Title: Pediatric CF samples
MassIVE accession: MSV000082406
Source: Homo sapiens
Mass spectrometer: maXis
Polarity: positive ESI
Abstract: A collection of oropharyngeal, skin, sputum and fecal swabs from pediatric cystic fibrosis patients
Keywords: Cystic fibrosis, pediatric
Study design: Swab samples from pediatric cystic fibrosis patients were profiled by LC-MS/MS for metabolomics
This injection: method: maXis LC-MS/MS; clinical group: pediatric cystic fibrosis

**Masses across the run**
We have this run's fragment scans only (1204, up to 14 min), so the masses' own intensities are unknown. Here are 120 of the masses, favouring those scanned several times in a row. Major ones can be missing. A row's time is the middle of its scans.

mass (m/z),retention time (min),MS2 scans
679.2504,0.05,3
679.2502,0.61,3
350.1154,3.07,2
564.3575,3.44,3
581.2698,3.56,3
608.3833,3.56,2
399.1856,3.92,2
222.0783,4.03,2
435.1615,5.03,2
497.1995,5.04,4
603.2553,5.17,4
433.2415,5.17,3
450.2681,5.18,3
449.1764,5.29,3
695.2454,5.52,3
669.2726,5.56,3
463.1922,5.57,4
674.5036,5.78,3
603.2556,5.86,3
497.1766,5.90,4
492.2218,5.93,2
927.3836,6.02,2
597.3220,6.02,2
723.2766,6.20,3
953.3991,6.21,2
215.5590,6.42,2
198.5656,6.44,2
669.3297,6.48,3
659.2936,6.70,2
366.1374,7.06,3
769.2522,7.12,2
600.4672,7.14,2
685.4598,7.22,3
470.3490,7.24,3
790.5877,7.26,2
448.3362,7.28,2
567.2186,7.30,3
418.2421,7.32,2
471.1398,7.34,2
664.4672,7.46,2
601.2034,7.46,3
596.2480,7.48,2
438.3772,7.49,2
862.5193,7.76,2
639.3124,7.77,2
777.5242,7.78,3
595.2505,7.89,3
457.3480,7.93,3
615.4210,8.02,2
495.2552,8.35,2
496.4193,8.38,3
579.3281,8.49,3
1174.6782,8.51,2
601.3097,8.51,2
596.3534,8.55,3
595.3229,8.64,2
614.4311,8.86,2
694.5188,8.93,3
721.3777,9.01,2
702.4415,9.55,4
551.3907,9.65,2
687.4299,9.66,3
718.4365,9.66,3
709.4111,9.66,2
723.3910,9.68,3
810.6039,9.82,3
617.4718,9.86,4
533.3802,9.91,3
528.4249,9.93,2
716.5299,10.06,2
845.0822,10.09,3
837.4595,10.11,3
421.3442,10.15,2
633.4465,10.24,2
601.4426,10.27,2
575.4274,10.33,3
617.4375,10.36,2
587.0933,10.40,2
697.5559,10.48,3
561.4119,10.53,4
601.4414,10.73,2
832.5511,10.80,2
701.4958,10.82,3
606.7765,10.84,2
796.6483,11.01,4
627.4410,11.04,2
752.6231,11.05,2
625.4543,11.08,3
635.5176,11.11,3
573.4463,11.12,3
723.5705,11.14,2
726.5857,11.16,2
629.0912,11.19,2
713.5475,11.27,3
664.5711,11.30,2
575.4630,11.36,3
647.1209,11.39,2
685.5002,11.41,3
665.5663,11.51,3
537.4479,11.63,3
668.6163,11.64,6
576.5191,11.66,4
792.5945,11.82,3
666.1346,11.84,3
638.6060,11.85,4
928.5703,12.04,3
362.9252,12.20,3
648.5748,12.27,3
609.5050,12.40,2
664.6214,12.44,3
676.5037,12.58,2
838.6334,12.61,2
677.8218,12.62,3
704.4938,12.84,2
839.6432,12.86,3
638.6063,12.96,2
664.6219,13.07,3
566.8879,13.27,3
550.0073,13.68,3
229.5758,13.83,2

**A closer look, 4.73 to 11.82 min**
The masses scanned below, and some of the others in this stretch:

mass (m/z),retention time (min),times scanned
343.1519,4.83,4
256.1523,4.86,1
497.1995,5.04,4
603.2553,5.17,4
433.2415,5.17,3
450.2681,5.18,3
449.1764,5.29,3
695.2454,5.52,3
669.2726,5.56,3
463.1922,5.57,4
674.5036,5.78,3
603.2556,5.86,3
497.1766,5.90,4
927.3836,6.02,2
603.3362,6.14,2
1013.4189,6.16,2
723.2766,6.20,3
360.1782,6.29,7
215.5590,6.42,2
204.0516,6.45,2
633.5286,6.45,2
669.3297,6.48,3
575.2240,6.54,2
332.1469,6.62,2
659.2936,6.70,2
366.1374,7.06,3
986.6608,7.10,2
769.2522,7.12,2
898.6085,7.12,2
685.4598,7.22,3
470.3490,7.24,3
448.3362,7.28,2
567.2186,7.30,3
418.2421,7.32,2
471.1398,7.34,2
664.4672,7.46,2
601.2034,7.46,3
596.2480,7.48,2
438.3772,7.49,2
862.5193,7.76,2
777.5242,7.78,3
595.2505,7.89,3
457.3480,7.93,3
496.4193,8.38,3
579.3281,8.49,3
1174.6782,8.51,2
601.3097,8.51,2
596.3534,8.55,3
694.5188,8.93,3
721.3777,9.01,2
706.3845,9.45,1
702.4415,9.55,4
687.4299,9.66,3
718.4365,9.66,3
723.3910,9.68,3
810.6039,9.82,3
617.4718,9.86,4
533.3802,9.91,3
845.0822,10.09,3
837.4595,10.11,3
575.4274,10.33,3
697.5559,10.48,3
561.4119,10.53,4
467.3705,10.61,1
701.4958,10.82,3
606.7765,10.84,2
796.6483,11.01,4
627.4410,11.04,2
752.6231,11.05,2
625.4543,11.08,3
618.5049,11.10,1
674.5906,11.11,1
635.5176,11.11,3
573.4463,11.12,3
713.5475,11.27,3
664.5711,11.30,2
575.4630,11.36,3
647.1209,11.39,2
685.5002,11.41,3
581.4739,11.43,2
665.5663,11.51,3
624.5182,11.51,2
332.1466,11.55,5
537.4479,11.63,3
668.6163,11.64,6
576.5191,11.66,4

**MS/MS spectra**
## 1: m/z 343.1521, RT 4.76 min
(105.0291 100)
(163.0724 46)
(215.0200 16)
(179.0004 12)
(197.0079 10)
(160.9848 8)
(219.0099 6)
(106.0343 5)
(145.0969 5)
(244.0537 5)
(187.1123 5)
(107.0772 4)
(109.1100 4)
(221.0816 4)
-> Composition C20H23O5+; not identified further. Much of the strong signal is not assigned to this ion.

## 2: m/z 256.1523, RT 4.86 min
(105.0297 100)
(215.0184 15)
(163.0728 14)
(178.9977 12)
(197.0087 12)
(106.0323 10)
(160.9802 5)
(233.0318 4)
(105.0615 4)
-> Ion formula probably C13H22NO4+. A better scan would help confirm this. Much of the strong signal is not assigned to this ion.

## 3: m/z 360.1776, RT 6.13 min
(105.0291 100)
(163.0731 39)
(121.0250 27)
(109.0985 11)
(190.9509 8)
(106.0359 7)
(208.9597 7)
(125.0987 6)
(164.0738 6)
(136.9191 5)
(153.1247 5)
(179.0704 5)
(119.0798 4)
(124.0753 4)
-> Ion formula probably C20H26NO5+. A better scan would help confirm this. Much of the strong signal is not assigned to this ion.

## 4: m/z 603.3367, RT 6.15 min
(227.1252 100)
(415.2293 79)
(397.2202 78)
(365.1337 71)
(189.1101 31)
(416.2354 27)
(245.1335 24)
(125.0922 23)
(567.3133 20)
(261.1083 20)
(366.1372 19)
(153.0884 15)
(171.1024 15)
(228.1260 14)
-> Ion formula probably C30H51O12+. A better scan would help confirm this. Much of the strong signal is not assigned to this ion.

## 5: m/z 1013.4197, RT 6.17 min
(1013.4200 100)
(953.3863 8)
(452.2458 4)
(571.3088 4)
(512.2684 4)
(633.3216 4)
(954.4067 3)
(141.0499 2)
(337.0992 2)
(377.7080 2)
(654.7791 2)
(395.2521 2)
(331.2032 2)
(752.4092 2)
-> Ion formula probably C46H70NaO23+. A better scan would help confirm this. Estimated probability 0.69.
Peaks:
- m/z 1013.4200 C46H70NaO23+ (precursor)
- m/z 633.3216 C32H50NaO11+

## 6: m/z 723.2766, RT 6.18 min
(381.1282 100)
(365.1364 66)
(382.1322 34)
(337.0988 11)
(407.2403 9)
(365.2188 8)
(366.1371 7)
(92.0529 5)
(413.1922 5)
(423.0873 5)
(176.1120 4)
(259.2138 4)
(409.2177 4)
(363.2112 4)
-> Ion formula probably C40H44NaO11+. A better scan would help confirm this. Estimated probability 0.77.
Peaks:
- m/z 413.1922 C22H30NaO6+
- m/z 409.2177 C20H34NaO7+

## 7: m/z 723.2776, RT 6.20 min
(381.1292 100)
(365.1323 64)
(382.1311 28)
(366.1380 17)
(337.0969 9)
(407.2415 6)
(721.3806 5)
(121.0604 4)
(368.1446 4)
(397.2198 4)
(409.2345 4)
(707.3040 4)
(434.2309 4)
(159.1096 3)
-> Ion formula probably C40H44NaO11+. A better scan would help confirm this. Estimated probability 0.76.
Peaks:
- m/z 407.2415 C23H35O6+
- m/z 381.1292 C20H22NaO6+
- m/z 365.1323 C29H17+

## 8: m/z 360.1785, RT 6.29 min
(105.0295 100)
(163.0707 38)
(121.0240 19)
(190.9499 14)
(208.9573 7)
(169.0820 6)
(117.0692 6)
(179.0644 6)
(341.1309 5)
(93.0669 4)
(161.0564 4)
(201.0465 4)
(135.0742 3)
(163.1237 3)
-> Composition C20H26NO5+; not identified further. A better scan would help confirm this. Much of the strong signal is not assigned to this ion.

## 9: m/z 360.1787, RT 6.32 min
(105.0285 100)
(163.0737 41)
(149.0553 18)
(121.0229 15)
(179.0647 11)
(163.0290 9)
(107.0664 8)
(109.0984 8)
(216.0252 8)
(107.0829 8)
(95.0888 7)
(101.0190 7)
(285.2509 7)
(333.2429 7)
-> Ion formula probably C20H26NO5+. A better scan would help confirm this. Much of the strong signal is not assigned to this ion.

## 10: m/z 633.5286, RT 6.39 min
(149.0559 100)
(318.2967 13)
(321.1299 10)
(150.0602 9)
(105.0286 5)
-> Ion formula probably C36H73O8+. A better scan would help confirm this. Much of the strong signal is not assigned to this ion.

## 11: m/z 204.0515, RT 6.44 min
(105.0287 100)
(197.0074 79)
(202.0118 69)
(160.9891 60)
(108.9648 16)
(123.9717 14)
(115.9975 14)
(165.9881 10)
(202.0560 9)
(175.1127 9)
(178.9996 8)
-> Reads as calcium adduct ion (CaC4H15NO4Na+). Estimated probability 0.52.

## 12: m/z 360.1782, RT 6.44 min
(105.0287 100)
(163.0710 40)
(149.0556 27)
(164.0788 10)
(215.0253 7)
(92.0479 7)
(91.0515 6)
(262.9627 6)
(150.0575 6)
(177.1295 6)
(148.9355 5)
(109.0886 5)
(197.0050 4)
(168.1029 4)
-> Composition C20H26NO5+; not identified further. A better scan would help confirm this. Much of the strong signal is not assigned to this ion.

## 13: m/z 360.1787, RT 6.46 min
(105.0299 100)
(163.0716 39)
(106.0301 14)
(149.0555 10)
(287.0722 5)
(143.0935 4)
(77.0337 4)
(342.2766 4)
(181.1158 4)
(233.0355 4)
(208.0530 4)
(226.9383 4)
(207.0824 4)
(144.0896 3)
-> Ion formula probably C20H26NO5+. Much of the strong signal is not assigned to this ion.

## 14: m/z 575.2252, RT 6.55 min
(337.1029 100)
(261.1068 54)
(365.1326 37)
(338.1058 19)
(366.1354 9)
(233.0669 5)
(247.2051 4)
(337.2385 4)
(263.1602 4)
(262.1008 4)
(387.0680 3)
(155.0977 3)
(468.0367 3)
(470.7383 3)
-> Ion formula probably C31H36NaO9+. A better scan would help confirm this.

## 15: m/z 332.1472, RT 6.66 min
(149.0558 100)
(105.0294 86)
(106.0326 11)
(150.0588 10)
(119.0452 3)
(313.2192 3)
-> Ion formula probably C18H22NO5+. A better scan would help confirm this. Much of the strong signal is not assigned to this ion.

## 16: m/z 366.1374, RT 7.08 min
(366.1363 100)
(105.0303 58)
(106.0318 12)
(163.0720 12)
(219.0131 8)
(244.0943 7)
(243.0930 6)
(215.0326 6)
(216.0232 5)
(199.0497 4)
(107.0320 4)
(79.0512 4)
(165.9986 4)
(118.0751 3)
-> Ion formula probably C14H24NO10+. May be an in-source fragment.

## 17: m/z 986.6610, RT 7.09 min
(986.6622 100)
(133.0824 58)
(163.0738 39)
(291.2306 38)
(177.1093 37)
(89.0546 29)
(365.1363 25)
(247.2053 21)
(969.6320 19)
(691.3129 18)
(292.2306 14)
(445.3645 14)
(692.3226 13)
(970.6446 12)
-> Ion formula probably C49H96NO18+. A better scan would help confirm this.

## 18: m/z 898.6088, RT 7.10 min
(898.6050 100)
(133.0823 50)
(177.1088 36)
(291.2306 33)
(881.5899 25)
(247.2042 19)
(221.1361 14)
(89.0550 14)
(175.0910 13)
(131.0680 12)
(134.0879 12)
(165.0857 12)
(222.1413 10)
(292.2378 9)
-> Ion formula probably C45H88NO16+. A better scan would help confirm this.

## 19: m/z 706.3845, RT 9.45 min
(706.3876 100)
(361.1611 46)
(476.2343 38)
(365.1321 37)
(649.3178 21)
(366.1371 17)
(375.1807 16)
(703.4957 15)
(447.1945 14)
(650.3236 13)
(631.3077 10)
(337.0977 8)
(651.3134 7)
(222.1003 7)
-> Ion formula probably C36H58NaO12+. What was isolated is the M+1 isotope of that ion. Estimated probability 0.71.

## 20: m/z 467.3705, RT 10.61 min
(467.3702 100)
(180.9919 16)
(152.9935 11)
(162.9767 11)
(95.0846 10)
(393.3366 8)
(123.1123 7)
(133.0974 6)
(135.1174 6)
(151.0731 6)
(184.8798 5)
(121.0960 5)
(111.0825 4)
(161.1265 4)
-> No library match. No formula scored well. Low-mass fragments fit 121.0960 C4H13N2O2+, 95.0846 C7H11+.

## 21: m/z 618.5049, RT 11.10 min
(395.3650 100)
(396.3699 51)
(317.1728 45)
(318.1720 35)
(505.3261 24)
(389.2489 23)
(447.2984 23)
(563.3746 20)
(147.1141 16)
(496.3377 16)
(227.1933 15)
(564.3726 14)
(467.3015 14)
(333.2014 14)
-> Ion formula probably C38H68NO5+. A better scan would help confirm this.

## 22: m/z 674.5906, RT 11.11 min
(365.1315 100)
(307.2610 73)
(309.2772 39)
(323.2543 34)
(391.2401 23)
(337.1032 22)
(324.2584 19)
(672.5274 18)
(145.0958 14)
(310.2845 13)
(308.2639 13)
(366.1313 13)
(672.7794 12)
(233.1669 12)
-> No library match. No formula scored well.

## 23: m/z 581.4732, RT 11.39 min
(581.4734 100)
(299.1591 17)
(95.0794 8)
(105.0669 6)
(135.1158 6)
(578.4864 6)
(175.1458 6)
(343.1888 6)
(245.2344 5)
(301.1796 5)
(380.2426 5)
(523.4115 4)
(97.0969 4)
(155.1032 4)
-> Composition C33H66NaO6+; not identified further. Another ion of the same compound would help confirm this.

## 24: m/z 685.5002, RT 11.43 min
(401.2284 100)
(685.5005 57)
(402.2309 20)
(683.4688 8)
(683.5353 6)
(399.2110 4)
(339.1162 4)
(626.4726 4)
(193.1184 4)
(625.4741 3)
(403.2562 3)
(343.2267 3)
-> Ion formula probably C40H70NaO7+. Estimated probability 0.59.
Peaks:
- m/z 685.5005 C40H70NaO7+ (precursor)
- m/z 401.2284 C22H34NaO5+
- m/z 399.2110 C22H32NaO5+

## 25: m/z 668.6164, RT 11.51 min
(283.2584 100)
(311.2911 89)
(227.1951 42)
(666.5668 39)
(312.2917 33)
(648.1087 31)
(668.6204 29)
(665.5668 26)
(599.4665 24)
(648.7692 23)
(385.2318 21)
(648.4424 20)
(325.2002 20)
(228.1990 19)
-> Ion formula probably C41H82NO5+. Much of the strong signal is not assigned to this ion.

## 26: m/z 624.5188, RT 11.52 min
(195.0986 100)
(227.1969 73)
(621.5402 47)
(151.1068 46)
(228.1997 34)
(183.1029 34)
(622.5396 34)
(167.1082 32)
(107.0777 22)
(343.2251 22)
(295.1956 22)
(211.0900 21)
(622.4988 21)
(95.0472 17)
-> Ion formula probably C37H70NO6+. A better scan would help confirm this. Much of the strong signal is not assigned to this ion.

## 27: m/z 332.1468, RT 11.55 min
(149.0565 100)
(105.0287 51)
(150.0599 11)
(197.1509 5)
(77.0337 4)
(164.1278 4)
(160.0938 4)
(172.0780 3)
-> Ion formula probably C18H22NO5+. A better scan would help confirm this. Much of the strong signal is not assigned to this ion.

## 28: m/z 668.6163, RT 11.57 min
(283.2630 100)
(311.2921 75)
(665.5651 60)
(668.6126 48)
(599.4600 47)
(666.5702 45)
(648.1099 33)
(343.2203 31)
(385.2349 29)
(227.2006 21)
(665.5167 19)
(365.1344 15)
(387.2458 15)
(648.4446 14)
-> Ion formula probably C41H82NO5+. Much of the strong signal is not assigned to this ion.

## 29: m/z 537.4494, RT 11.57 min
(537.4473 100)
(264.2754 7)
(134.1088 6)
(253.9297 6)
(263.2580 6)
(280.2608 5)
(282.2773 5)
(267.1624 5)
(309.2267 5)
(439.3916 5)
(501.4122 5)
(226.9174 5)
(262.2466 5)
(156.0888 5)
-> Ion formula probably C31H62NaO5+. Another ion of the same compound would help confirm this.

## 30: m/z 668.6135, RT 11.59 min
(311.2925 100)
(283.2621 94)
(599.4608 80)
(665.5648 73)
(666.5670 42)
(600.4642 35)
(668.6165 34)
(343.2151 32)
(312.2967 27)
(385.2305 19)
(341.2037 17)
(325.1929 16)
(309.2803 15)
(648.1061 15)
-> Ion formula probably C41H82NO5+. A better scan would help confirm this. Much of the strong signal is not assigned to this ion.

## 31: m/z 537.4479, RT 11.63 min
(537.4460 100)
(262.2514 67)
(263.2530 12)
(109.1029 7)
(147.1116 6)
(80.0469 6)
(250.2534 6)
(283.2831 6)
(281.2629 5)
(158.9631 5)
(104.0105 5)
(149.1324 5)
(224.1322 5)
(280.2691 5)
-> Ion formula probably C31H62NaO5+. Another ion of the same compound would help confirm this.

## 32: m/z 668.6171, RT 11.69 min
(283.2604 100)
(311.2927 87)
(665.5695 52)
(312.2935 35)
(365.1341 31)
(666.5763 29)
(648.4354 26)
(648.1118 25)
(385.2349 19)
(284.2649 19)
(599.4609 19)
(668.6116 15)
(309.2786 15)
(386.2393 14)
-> Ion formula probably C41H82NO5+.

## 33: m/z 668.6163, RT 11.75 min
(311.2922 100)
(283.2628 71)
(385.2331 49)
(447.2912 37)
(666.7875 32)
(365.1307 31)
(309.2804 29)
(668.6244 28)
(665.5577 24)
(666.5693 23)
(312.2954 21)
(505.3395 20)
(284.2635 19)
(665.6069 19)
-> Ion formula probably C41H82NO5+.

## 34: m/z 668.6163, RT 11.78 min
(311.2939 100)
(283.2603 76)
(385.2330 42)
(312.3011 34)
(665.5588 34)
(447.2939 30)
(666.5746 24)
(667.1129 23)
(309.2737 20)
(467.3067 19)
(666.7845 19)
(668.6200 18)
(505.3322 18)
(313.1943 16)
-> Ion formula probably C41H82NO5+. Much of the strong signal is not assigned to this ion.

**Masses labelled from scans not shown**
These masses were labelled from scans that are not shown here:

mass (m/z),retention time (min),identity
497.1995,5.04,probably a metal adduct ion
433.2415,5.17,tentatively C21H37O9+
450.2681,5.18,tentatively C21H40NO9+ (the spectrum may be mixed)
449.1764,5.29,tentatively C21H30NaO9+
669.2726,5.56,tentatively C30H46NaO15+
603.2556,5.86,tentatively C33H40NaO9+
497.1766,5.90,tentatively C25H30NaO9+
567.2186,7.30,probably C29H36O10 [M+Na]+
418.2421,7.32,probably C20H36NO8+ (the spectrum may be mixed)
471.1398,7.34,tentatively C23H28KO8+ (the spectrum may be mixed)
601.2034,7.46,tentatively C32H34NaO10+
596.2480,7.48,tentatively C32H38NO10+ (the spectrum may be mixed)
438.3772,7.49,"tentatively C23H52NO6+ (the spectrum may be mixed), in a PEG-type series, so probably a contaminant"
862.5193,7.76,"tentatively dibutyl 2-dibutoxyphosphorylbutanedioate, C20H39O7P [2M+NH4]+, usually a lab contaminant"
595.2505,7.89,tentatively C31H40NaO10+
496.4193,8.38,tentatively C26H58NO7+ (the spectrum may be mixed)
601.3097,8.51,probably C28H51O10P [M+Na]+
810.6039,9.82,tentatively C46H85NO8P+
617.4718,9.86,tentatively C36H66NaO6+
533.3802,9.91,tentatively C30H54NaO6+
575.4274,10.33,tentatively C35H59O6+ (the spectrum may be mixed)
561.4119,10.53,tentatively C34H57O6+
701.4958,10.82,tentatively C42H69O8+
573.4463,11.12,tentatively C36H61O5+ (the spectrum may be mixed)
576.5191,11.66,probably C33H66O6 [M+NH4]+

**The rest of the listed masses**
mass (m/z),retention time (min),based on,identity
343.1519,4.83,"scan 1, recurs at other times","probably C20H23O5+ (the spectrum may be mixed) (perhaps background, or a peak's tail)"
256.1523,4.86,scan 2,tentatively C13H22NO4+ (the spectrum may be mixed)
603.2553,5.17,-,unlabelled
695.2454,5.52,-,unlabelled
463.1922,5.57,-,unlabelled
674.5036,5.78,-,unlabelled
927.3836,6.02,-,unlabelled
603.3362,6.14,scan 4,tentatively C30H51O12+ (the spectrum may be mixed)
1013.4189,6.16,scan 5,tentatively C46H70NaO23+
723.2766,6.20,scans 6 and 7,tentatively C40H44NaO11+
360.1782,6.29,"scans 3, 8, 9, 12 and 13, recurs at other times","tentatively C20H26NO5+ (the spectrum may be mixed) (perhaps background, or a peak's tail)"
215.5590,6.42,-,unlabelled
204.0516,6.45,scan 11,probably a calcium adduct ion
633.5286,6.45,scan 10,tentatively C36H73O8+ (the spectrum may be mixed)
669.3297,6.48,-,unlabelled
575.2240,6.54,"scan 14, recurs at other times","tentatively C31H36NaO9+ (perhaps background, or a peak's tail)"
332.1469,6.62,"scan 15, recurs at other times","tentatively C18H22NO5+ (the spectrum may be mixed) (perhaps background, or a peak's tail)"
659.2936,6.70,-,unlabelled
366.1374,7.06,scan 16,tentatively C14H24NO10+
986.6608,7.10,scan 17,tentatively C49H96NO18+
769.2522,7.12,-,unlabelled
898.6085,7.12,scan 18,tentatively C45H88NO16+
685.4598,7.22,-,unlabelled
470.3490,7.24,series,"probably an ethoxylated polymer, in a series 44.026 Da apart in neutral mass"
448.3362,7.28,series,"probably an ethoxylated polymer, in a series 44.026 Da apart in neutral mass"
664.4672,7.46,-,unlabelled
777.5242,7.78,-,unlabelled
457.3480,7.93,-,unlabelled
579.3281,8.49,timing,probably [M+H]+ of the molecule that gives 601.3097 (C28H51O10P)
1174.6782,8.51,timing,probably [2M+NH4]+ of the molecule that gives 601.3097 (C28H51O10P)
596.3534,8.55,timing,probably [M+NH4]+ of the molecule that gives 601.3097 (C28H51O10P)
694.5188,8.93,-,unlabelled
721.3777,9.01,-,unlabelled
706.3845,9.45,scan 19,perhaps an isotope peak of C36H58NaO12+
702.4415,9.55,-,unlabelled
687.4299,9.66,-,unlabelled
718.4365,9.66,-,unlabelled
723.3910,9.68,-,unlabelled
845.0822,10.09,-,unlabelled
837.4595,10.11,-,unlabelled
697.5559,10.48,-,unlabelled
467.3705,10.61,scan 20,unlabelled
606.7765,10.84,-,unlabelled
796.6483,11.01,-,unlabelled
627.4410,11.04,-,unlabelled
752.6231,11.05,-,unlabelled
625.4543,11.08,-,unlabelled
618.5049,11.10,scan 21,tentatively C38H68NO5+
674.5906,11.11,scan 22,unlabelled
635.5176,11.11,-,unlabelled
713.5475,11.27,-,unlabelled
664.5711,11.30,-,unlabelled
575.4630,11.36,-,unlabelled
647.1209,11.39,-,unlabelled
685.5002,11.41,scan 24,tentatively C40H70NaO7+
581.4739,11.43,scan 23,probably C33H66NaO6+
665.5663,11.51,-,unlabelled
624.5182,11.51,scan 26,tentatively C37H70NO6+ (the spectrum may be mixed)
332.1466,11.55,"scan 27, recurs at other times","tentatively C18H22NO5+ (the spectrum may be mixed) (perhaps background, or a peak's tail)"
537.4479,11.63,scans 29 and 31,tentatively C31H62NaO5+
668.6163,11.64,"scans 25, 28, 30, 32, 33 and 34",tentatively C41H82NO5+ (the spectrum may be mixed)

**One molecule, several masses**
- At 8.51 min, 4 masses probably come from one molecule, C28H51O10P: 601.3097 [M+Na]+, 579.3281 [M+H]+, 596.3534 [M+NH4]+ and 1174.6782 [2M+NH4]+.